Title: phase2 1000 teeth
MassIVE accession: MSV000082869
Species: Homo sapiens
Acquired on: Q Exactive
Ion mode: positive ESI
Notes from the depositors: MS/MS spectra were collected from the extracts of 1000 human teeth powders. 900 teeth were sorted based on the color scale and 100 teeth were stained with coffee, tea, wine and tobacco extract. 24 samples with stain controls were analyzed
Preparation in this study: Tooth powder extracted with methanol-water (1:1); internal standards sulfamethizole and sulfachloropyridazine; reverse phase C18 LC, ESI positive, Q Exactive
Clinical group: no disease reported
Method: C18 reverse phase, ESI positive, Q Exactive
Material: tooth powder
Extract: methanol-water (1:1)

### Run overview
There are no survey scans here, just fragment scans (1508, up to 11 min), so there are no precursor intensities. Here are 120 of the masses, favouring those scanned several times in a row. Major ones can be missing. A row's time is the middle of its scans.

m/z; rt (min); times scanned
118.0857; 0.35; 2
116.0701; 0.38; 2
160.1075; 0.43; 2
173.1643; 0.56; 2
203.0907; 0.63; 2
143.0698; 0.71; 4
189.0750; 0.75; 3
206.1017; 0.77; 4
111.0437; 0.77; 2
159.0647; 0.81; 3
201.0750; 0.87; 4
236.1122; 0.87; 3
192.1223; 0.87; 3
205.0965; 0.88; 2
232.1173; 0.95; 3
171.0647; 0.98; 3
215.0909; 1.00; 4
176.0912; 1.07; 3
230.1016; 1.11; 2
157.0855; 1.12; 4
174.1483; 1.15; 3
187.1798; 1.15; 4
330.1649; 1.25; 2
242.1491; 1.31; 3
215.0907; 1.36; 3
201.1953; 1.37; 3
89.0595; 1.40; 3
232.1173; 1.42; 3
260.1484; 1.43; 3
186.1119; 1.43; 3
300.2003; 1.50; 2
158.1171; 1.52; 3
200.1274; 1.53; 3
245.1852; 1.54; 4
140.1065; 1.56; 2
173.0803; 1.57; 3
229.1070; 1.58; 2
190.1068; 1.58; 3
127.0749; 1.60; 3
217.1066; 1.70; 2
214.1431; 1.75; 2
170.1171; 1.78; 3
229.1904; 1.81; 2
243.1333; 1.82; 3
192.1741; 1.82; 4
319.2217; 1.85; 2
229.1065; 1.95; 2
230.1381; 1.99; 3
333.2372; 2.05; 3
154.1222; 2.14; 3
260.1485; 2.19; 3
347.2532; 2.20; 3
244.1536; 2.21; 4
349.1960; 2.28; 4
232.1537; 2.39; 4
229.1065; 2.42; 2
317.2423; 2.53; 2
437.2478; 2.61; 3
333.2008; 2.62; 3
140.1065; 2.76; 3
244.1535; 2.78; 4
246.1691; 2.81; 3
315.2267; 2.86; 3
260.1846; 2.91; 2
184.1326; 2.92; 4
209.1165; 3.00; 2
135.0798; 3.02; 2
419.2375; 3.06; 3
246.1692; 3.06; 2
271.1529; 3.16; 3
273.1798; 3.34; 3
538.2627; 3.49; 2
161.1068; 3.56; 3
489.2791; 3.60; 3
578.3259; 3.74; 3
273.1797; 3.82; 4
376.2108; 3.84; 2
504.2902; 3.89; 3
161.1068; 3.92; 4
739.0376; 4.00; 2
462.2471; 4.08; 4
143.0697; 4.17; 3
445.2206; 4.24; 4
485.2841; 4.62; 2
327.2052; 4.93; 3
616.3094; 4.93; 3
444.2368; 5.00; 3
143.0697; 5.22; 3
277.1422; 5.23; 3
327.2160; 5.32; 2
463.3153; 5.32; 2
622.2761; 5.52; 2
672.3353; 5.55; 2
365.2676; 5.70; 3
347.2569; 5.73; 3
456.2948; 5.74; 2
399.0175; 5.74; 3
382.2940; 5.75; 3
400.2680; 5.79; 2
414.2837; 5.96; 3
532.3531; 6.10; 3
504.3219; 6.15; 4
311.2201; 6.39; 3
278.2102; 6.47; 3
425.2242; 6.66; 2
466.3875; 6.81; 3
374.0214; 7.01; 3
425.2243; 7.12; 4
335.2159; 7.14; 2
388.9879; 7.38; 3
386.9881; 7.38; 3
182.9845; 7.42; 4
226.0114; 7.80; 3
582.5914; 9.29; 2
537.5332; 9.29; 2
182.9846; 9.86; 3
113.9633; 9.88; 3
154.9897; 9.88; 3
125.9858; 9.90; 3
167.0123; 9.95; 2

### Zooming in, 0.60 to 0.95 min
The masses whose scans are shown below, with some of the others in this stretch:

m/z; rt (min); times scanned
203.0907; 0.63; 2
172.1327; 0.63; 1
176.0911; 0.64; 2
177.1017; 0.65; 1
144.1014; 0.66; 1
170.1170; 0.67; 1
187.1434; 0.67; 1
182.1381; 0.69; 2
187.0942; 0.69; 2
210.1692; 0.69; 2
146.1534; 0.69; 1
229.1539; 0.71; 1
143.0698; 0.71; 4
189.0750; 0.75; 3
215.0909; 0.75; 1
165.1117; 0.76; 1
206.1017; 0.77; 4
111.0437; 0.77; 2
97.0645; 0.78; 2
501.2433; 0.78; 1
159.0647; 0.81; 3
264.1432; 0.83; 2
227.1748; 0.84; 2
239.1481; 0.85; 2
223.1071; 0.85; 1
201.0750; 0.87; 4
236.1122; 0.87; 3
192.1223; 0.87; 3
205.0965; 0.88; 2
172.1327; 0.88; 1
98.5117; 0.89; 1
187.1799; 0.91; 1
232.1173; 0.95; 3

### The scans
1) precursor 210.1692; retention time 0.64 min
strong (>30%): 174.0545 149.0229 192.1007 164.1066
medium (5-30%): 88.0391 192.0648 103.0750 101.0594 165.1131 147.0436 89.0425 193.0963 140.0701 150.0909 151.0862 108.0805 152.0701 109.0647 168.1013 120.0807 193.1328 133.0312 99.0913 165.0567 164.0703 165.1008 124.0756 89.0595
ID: The ion is C9H24NO4+. This scan alone may not settle the call.

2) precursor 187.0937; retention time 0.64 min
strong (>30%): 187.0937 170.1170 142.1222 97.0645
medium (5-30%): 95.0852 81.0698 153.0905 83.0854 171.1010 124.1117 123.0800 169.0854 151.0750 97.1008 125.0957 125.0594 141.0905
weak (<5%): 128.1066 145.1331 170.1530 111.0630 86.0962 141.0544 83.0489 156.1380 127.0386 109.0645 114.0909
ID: The ion is C7H16NaO4+. Another ion of the same compound would help confirm this.

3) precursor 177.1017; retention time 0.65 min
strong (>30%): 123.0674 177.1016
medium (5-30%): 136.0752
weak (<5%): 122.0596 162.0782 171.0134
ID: Ion C10H13N2O+, likely [M+H]+ of C10H12N2O; structure open.
Ranked candidates for C10H12N2O [M+H]+:
  3-(4-methoxyanilino)propanenitrile, COc1ccc(NCCC#N)cc1 10%
  not listed 90%
Fragment ions:
  123.0674: C7H9NO+•
  136.0752: C8H10NO+ (C2H3N lost)
  177.1016: C10H13N2O+ (precursor)

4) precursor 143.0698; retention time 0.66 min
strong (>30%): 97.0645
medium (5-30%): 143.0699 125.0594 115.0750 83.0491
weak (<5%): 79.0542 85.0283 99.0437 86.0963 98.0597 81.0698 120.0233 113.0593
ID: The ion is C7H11O3+.
Fragment ions:
  79.0542: C6H7+ (CH2O2 + H2O lost)
  83.0491: C5H7O+ (C2H4O2 lost)
  97.0645: C6H9O+ (CH2O2 lost)
  115.0750: C6H11O2+ (CO lost)
  125.0594: C7H9O2+ (H2O lost)
  143.0699: C7H11O3+ (precursor)

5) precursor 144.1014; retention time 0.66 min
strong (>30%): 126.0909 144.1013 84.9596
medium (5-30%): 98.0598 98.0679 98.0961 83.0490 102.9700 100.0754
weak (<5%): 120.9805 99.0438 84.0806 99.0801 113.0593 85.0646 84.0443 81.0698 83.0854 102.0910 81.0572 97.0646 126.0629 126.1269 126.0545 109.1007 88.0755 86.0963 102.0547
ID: The ion is C7H14NO2+.
Fragment ions:
  83.0490: C5H7O+ (C2H7NO lost)
  84.0806: C5H10N+ (C2H4O2 lost)
  98.0598: C5H8NO+ (C2H6O lost)
  98.0961: C6H12N+ (CH2O2 lost)
  99.0438: C5H7O2+ (C2H7N lost)
  100.0754: C5H10NO+ (C2H4O lost)
  126.0909: C7H12NO+ (H2O lost)
  144.1013: C7H14NO2+ (precursor)

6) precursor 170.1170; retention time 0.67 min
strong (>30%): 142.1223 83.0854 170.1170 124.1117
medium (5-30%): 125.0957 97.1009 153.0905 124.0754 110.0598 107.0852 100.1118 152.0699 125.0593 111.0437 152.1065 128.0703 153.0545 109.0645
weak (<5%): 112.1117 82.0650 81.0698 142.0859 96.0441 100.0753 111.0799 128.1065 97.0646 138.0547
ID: The ion is C9H16NO2+.
Fragment ions:
  82.0650: C5H8N+ (C4H8O2 lost)
  83.0854: C6H11+ (C3H5NO2 lost)
  97.1009: C7H13+ (C2H3NO2 lost)
  100.1118: C6H14N+ (C3H2O2 lost)
  107.0852: C8H11+ (CH5NO2 lost)
  109.0645: C7H9O+ (C2H7NO lost)
  110.0598: C6H8NO+ (C3H8O lost)
  111.0437: C6H7O2+ (C3H9N lost)
  112.1117: C7H14N+ (C2H2O2 lost)
  124.0754: C7H10NO+ (C2H6O lost)
  124.1117: C8H14N+ (CH2O2 lost)
  125.0593: C7H9O2+ (C2H7N lost)
  125.0957: C8H13O+ (CH3NO lost)
  128.0703: C6H10NO2+ (C3H6 lost)
  142.1223: C8H16NO+ (CO lost)
  152.1065: C9H14NO+ (H2O lost)
  153.0905: C9H13O2+ (NH3 lost)
  170.1170: C9H16NO2+ (precursor)

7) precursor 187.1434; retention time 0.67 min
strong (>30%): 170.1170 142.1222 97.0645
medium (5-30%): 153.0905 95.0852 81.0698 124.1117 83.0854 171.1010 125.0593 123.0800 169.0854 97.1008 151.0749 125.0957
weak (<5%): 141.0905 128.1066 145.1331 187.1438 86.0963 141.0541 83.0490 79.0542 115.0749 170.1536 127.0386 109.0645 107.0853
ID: The ion is C9H19N2O2+.
Fragment ions:
  81.0698: C6H9+ (C3H10N2O2 lost)
  83.0854: C6H11+ (C3H8N2O2 lost)
  95.0852: C7H11+ (C2H8N2O2 lost)
  97.0645: C6H9O+ (C3H10N2O lost)
  97.1008: C7H13+ (C2H6N2O2 lost)
  123.0800: C8H11O+
  124.1117: C8H14N+ (CH5NO2 lost)
  125.0957: C8H13O+ (CH6N2O lost)
  141.0905: C8H13O2+ (CH6N2 lost)
  142.1222: C8H16NO+ (CH3NO lost)
  170.1170: C9H16NO2+ (NH3 lost)
  187.1438: C9H19N2O2+ (precursor)

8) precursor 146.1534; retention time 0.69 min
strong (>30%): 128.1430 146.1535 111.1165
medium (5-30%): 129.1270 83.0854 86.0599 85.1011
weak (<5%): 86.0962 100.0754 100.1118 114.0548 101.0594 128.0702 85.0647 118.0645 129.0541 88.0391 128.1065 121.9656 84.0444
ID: Ion C8H20NO+, likely [M+H]+ of C8H19NO; structure open.
Ranked candidates for C8H19NO [M+H]+:
  8-aminooctan-1-ol, NCCCCCCCCO 11%
  not listed 89%
Fragment ions:
  83.0854: C6H11+
  85.1011: C6H13+ (C2H7NO lost)
  86.0962: C5H12N+ (C3H8O lost)
  111.1165: C8H15+ (H2O + NH3 lost)
  128.1430: C8H18N+ (H2O lost)
  129.1270: C8H17O+ (NH3 lost)
  146.1535: C8H20NO+ (precursor)

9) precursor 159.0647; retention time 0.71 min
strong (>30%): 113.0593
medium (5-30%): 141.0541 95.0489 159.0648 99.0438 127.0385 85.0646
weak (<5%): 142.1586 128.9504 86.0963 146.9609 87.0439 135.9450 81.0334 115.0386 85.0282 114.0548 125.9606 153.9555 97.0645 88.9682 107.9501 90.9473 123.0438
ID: The ion is C7H11O4+.
Fragment ions:
  85.0646: C5H9O+ (C2H2O3 lost)
  95.0489: C6H7O+ (CH2O2 + H2O lost)
  99.0438: C5H7O2+ (C2H4O2 lost)
  113.0593: C6H9O2+ (CH2O2 lost)
  127.0385: C6H7O3+ (CH4O lost)
  141.0541: C7H9O3+ (H2O lost)
  159.0648: C7H11O4+ (precursor)

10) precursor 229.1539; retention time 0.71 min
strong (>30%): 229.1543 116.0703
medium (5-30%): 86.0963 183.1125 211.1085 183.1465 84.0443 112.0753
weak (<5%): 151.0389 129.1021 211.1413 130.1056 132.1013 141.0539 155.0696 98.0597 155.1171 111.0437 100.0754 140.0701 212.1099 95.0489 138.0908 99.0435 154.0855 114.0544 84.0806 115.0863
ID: Ion C11H21N2O3+, likely [M+H]+ of C11H20N2O3; structure open. Class: Carboxylic acids and derivatives.
Ranked candidates for C11H20N2O3 [M+H]+:
  Leucylproline, CC(C)CC(N)C(=O)N1CCCC1C(=O)O 5%
  Pro-ile, CCC(C)C(NC(=O)C1CCCN1)C(=O)O 4%
  H-Ile-Pro-OH, CCC(C)C(N)C(=O)N1CCCC1C(=O)O 4%
  not listed 87%
Fragment ions:
  84.0443: C4H6NO+ (C7H15NO2 lost)
  86.0963: C5H12N+ (C6H9NO3 lost)
  112.0753: C6H10NO+ (C5H11NO2 lost)
  116.0703: C5H10NO2+ (C6H11NO lost)
  129.1021: C6H13N2O+ (C5H8O2 lost)
  132.1013: C6H14NO2+ (C5H7NO lost)
  141.0539: C7H9O3+ (C4H12N2 lost)
  183.1125: C9H15N2O2+ (C2H6O lost)
  229.1543: C11H21N2O3+ (precursor)

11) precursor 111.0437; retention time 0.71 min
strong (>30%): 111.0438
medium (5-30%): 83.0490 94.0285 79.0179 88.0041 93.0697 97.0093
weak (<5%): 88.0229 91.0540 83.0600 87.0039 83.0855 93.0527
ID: The ion is C6H7O2+.

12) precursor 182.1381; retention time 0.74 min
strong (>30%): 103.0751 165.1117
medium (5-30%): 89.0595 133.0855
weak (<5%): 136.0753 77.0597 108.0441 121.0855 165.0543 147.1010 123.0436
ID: [M+NH4]+ of C7H16O4, probably Triethylene glycol monomethyl ether, COCCOCCOCCO. Class: Organooxygen compounds.
Ranked candidates for C7H16O4 [M+NH4]+:
  Triethylene glycol monomethyl ether, COCCOCCOCCO 80%
  not listed 20%
Fragment ions:
  89.0595: C4H9O2+
  103.0751: C5H11O2+ (piece *CCOCCOC)
  133.0855: C6H13O3+
  165.1117: C7H17O4+ (NH3 lost)

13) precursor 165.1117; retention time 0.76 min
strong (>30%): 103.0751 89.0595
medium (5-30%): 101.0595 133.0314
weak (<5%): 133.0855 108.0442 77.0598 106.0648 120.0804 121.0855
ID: Comes out with scan 12, and the two masses fit one molecule, C7H16O4, as [M+NH4]+ there and [M+H]+ here. The ion is then C7H17O4+.
Fragment ions:
  89.0595: C4H9O2+ (C3H8O2 lost)
  101.0595: C5H9O2+
  103.0751: C5H11O2+ (C2H6O2 lost)
  133.0855: C6H13O3+ (CH4O lost)

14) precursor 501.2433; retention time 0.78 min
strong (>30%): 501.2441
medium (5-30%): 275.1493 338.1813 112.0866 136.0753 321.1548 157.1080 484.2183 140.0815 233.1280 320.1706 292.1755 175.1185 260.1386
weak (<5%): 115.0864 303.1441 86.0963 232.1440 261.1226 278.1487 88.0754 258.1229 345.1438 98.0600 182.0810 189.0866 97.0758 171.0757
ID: [M+H]+ of C24H32N6O6; probably Arg-Tyr-Tyr, NC(N)=NCCCC(N)C(=O)NC(Cc1ccc(O)cc1)C(=O)NC(Cc1ccc(O)cc1)C(=O)O or a near isomer. Class: Polypeptides.
Fragment ions:
  86.0963: C5H12N+
  88.0754: C4H10NO+
  97.0758: C5H9N2+
  98.0600: C5H8NO+
  112.0866: C5H10N3+
  115.0864: C5H11N2O+
  136.0753: C8H10NO+
  140.0815: C6H10N3O+
  157.1080: C6H13N4O+
  171.0757: C7H11N2O3+
  175.1185: C6H15N4O2+
  182.0810: C9H12NO3+
  189.0866: C7H13N2O4+
  232.1440: C13H18N3O+
  233.1280: C13H17N2O2+
  258.1229: C14H16N3O2+
  260.1386: C14H18N3O2+
  261.1226: C14H17N2O3+
  275.1493: C14H19N4O2+
  278.1487: C14H20N3O3+
  303.1441: C15H19N4O3+ (C9H14N2O3 lost)
  320.1706: C15H22N5O3+ (C9H11NO3 lost)
  321.1548: C15H21N4O4+ (C9H12N2O2 lost)
  338.1813: C15H24N5O4+ (C9H9NO2 lost)
  345.1438: C18H21N2O5+ (C6H12N4O lost)
  484.2183: C24H30N5O6+ (NH3 lost)
  501.2441: C24H33N6O6+ (precursor)

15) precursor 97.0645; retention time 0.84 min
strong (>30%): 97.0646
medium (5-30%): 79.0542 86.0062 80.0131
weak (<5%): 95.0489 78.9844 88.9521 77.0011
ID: The ion is C6H9O+. May be an in-source fragment.

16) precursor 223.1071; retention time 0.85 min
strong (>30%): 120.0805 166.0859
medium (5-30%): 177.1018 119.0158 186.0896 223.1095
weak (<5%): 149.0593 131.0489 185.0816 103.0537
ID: Glycyl-L-phenylalanine, C11H14N2O3, [M+H]+, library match (level 2). SMILES NCC(=O)NC(Cc1ccccc1)C(=O)O. Class: Organic acids and derivatives > Carboxylic acids and derivatives.
Fragment ions:
  103.0537: C8H7+ (C3H8N2O3 lost)
  120.0805: C8H10N+ phenylalanine immonium
  131.0489: C9H7O+ (C2H8N2O2 lost)
  149.0593: C9H9O2+ (piece *C(Cc1ccccc1)C(=O)O)
  166.0859: C9H12NO2+ (piece *NC(Cc1ccccc1)C(=O)O)
  177.1018: C10H13N2O+ (CH2O2 lost)
  223.1095: C11H15N2O3+ (precursor)

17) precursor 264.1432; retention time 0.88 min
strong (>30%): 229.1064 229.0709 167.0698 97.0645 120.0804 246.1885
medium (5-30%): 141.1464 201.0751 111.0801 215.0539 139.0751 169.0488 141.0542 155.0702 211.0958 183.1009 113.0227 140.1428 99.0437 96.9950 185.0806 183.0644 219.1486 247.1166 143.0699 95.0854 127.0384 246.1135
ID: Ion formula probably C11H22NO6+.
Fragment ions:
  95.0854: C7H11+ (C4H11NO6 lost)
  97.0645: C6H9O+ (C5H13NO5 lost)
  99.0437: C5H7O2+ (C6H15NO4 lost)
  111.0801: C7H11O+ (C4H11NO5 lost)
  113.0227: C5H5O3+
  127.0384: C6H7O3+
  139.0751: C8H11O2+
  141.0542: C7H9O3+
  143.0699: C7H11O3+ (C4H11NO3 lost)
  155.0702: C8H11O3+
  167.0698: C9H11O3+
  169.0488: C8H9O4+
  183.0644: C9H11O4+
  183.1009: C10H15O3+
  185.0806: C9H13O4+
  201.0751: C9H13O5+
  211.0958: C11H15O4+ (2 H2O + NH3 lost)
  229.1064: C11H17O5+ (H2O + NH3 lost)
  247.1166: C11H19O6+ (NH3 lost)

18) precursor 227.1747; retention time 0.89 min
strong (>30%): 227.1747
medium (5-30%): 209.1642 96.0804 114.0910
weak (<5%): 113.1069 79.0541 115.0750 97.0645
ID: The ion is C12H23N2O2+.
Fragment ions:
  79.0541: C6H7+ (C6H16N2O2 lost)
  96.0804: C6H10N+ (C6H13NO2 lost)
  113.1069: C6H13N2+ (C6H10O2 lost)
  114.0910: C6H12NO+ (C6H11NO lost)
  209.1642: C12H21N2O+ (H2O lost)
  227.1747: C12H23N2O2+ (precursor)

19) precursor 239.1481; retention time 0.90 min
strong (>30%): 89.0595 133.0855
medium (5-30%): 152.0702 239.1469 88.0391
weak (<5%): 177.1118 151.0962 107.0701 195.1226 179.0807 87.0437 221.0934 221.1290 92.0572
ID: [M+H]+ of C10H22O6, probably pentaethylene glycol, OCCOCCOCCOCCOCCO. Class: Organooxygen compounds.
Ranked candidates for C10H22O6 [M+H]+:
  pentaethylene glycol, OCCOCCOCCOCCOCCO 87%
  not listed 13%
Fragment ions:
  89.0595: C4H9O2+ (piece *CCOCCO)
  133.0855: C6H13O3+ (piece *CCOCCOCCO)
  177.1118: C8H17O4+ (piece *CCOCCOCCOCCO)
  239.1469: C10H23O6+ (precursor)

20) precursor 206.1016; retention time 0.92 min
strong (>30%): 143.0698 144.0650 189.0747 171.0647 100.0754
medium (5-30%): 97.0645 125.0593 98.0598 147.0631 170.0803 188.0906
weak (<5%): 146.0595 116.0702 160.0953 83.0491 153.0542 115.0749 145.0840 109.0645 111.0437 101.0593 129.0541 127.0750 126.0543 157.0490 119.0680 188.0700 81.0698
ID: The ion is C8H16NO5+.
Fragment ions:
  97.0645: C6H9O+ (C2H7NO4 lost)
  125.0593: C7H9O2+
  143.0698: C7H11O3+ (CH5NO2 lost)
  170.0803: C8H12NO3+ (2 H2O lost)
  171.0647: C8H11O4+ (H2O + NH3 lost)
  188.0906: C8H14NO4+ (H2O lost)
  189.0747: C8H13O5+ (NH3 lost)

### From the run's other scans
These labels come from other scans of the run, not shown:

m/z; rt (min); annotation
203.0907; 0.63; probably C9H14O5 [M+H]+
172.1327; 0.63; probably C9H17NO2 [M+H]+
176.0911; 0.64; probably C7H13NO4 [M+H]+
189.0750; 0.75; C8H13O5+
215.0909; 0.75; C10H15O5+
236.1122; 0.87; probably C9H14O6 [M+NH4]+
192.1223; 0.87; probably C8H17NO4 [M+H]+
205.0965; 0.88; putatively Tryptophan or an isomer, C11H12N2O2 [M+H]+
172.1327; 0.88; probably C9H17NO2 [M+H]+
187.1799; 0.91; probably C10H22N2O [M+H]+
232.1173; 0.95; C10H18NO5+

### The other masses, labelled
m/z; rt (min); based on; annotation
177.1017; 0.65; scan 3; probably C10H12N2O [M+H]+
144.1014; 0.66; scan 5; C7H14NO2+
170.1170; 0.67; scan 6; C9H16NO2+
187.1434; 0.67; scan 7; C9H19N2O2+
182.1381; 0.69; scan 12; likely Triethylene glycol monomethyl ether, C7H16O4 [M+NH4]+, usually a lab contaminant
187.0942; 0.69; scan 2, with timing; probably [M+Na]+ of the molecule that gives 182.1381 (likely Triethylene glycol monomethyl ether), usually a lab contaminant
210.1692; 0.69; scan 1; probably C9H24NO4+
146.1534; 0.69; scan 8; probably C8H19NO [M+H]+
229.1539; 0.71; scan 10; probably C11H20N2O3 [M+H]+
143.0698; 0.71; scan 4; C7H11O3+
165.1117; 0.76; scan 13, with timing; probably [M+H]+ of the molecule that gives 182.1381 (likely Triethylene glycol monomethyl ether), usually a lab contaminant
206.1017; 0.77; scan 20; C8H16NO5+
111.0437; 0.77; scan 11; probably C6H7O2+
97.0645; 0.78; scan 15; probably C6H9O+
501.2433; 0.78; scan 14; likely Arg-Tyr-Tyr or an isomer, C24H32N6O6 [M+H]+
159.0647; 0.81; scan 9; C7H11O4+
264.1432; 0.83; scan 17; tentatively C11H22NO6+
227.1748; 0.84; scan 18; C12H23N2O2+
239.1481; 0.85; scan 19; likely pentaethylene glycol, C10H22O6 [M+H]+, usually a lab contaminant
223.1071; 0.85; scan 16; putatively Glycyl-L-phenylalanine, C11H14N2O3 [M+H]+
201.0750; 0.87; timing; probably [M+H-H2O]+ of the molecule that gives 236.1122 (C9H14O6)
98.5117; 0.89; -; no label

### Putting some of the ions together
- At 0.69 min, 3 masses probably come from one molecule, likely Triethylene glycol monomethyl ether (C7H16O4), usually a lab contaminant: 182.1381 [M+NH4]+, 165.1117 [M+H]+ and 187.0942 [M+Na]+.
- At 0.87 min, 2 masses probably come from one molecule, C9H14O6: 236.1122 [M+NH4]+ and 201.0750 [M+H-H2O]+.